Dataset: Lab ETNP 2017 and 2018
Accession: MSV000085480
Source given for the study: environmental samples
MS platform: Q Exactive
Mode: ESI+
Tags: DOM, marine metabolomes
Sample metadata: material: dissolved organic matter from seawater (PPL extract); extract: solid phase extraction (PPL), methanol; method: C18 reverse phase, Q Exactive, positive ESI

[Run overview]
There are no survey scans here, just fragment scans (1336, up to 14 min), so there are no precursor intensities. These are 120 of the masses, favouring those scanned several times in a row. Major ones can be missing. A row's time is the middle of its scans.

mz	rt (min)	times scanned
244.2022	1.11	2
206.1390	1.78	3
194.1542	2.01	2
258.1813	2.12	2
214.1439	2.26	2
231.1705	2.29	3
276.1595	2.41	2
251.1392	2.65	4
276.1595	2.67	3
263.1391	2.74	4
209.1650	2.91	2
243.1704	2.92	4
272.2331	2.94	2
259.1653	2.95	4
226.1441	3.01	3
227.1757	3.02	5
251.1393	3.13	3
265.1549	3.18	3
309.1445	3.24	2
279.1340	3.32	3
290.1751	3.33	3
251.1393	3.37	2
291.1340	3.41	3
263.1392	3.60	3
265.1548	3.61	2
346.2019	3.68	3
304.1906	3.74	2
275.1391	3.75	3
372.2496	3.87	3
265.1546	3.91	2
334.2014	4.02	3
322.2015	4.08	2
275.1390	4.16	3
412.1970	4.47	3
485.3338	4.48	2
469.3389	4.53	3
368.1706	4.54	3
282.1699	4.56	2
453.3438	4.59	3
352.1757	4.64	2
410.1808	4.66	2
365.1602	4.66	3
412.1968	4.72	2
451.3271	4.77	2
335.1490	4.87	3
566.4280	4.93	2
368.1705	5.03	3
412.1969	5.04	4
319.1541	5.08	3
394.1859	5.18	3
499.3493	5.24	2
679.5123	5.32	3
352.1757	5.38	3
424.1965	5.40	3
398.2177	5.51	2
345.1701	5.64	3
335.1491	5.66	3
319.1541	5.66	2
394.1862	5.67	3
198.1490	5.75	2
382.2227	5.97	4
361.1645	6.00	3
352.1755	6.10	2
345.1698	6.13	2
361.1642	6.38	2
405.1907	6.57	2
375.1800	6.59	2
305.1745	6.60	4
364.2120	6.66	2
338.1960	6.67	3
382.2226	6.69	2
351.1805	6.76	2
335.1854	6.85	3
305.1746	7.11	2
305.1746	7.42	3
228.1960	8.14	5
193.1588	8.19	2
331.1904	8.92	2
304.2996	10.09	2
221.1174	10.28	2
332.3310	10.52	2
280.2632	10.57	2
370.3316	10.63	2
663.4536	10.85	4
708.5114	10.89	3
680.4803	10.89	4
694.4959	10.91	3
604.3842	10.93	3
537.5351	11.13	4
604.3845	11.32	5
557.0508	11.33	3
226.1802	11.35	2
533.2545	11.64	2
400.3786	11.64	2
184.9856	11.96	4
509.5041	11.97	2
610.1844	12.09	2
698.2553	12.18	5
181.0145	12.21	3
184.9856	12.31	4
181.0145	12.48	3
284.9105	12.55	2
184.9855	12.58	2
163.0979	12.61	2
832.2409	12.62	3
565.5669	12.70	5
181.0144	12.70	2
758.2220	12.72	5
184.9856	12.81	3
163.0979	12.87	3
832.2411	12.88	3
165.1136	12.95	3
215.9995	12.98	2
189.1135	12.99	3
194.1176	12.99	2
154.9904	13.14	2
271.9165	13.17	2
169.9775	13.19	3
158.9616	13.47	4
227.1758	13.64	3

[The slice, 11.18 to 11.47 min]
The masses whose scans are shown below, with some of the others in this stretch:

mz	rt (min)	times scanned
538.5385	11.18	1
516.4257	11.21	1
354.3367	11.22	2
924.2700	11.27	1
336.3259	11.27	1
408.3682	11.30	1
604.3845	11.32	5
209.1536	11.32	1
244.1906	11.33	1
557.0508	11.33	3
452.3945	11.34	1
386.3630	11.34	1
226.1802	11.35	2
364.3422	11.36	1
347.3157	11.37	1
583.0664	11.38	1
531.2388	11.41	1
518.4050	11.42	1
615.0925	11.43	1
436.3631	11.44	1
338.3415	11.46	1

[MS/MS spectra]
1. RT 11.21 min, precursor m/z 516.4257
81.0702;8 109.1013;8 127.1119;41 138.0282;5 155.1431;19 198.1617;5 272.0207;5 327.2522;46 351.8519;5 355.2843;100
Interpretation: Ion C29H58NO6+, likely [M+NH4]+ of C29H54O6; structure open. Estimated probability 0.97.

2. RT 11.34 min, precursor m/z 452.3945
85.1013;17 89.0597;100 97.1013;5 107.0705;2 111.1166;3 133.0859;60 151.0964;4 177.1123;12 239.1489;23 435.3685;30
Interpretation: Mass differences fit NH3 to 435.3685. [M+NH4]+ of C24H50O6; probably CCCCCCCCCCCCCCOCCOCCOCCOCCOCCO or a near isomer. Estimated probability 0.73. Likely class: Organooxygen compounds.

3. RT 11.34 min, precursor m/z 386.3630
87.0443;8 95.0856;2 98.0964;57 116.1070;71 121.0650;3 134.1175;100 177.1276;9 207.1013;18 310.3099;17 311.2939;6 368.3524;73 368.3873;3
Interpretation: Mass differences fit H2O to 368.3524. [M+H]+ of C23H47NO3; a weak lead is N,N-bis(2-hydroxypropyl)heptadecanamide, CCCCCCCCCCCCCCCCC(=O)N(CC(C)O)CC(C)O or something close to it. Estimated probability 0.57.

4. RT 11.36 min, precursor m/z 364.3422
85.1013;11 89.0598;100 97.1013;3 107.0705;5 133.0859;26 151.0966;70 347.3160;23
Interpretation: Mass differences fit NH3 to 347.3160. [M+NH4]+ of C20H42O4; a weak lead is 2-[2-(2-tetradecoxyethoxy)ethoxy]ethanol, CCCCCCCCCCCCCCOCCOCCOCCO or something close to it. Estimated probability 0.61.

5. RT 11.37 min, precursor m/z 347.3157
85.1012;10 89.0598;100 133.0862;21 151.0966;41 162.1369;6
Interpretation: Comes out with scan 4, and the two masses fit one molecule, C20H42O4, as [M+NH4]+ there and [M+H]+ here. [M+H]+ of C20H42O4; a weak lead is 2-[2-(2-tetradecoxyethoxy)ethoxy]ethanol, CCCCCCCCCCCCCCOCCOCCOCCO or something close to it. Estimated probability 0.52.

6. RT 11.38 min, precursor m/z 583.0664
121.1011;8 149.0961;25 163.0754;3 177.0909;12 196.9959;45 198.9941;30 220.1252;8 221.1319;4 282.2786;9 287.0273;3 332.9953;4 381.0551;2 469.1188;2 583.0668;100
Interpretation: Small ions: 149.0961 C10H13O+, 121.1011 C9H13+. No formula scored well. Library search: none.

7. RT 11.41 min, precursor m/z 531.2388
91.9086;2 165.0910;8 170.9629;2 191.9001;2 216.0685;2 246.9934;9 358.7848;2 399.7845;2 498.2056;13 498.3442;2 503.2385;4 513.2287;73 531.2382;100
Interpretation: Mass differences fit H2O to 513.2287. Tentative composition C33H31N4O3+. This ion alone may not settle the call. Estimated probability 0.51.

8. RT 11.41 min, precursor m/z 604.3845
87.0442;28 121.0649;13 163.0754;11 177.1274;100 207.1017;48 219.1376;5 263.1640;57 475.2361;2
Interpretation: Likely Cc1cc(CCC(=O)OCCOCCOCCOC(=O)CCc2cc(C)c(O)c(C(C)(C)C)c2)cc(C(C)(C)C)c1O (C34H50O8, [M+NH4]+). Estimated probability 0.85. Likely class: Benzene and substituted derivatives.
Ranked candidates for C34H50O8 [M+NH4]+: 85% Cc1cc(CCC(=O)OCCOCCOCCOC(=O)CCc2cc(C)c(O)c(C(C)(C)C)c2)cc(C(C)(C)C)c1O | 15% something else

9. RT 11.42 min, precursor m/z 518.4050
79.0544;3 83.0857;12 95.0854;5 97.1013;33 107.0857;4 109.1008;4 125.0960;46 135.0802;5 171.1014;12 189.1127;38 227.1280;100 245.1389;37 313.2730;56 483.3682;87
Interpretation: The ion is C28H56NO7+. Estimated probability 1.00. Likely class: Glycerolipids.

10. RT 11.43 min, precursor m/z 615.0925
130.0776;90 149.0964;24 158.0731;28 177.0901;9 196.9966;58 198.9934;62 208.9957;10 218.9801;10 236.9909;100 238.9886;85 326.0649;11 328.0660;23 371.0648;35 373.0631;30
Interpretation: Small ions: 149.0964 C10H13O+. No formula scored well. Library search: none.

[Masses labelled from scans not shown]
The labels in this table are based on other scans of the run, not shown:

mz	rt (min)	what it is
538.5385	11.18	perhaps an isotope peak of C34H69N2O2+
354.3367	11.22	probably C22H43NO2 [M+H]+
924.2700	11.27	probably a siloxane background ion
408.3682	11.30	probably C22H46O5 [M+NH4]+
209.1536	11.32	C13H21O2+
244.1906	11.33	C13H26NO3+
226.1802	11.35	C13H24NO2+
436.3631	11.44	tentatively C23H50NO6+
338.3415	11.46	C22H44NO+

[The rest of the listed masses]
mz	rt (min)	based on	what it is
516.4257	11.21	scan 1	probably C29H54O6 [M+NH4]+
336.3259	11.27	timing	probably [M+H-H2O]+ of the molecule that gives 354.3367 (C22H43NO2)
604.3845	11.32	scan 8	likely Cc1cc(CCC(=O)OCCOCCOCCOC(=O)CCc2cc(C)c(O)c(C(C)(C)C)c2)cc(C(C)(C)C)c1O, C34H50O8 [M+NH4]+, usually a lab contaminant
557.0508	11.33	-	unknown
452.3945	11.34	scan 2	likely CCCCCCCCCCCCCCOCCOCCOCCOCCOCCO or an isomer, C24H50O6 [M+NH4]+, usually a lab contaminant
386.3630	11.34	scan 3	tentatively N,N-bis(2-hydroxypropyl)heptadecanamide or an isomer, C23H47NO3 [M+H]+
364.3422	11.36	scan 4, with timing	probably [M+NH4]+ of the molecule that gives 347.3157 (tentatively 2-[2-(2-tetradecoxyethoxy)ethoxy]ethanol or an isomer), usually a lab contaminant
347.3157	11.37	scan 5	tentatively 2-[2-(2-tetradecoxyethoxy)ethoxy]ethanol or an isomer, C20H42O4 [M+H]+, usually a lab contaminant
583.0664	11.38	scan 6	unknown
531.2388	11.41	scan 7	tentatively C33H31N4O3+
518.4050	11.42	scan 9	C28H56NO7+
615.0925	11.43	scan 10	unknown

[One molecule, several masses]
- At 11.22 min, 2 masses probably come from one molecule, C22H43NO2: 354.3367 [M+H]+ and 336.3259 [M+H-H2O]+.
- At 11.37 min, 2 masses probably come from one molecule, tentatively 2-[2-(2-tetradecoxyethoxy)ethoxy]ethanol or an isomer (C20H42O4), usually a lab contaminant: 347.3157 [M+H]+ and 364.3422 [M+NH4]+.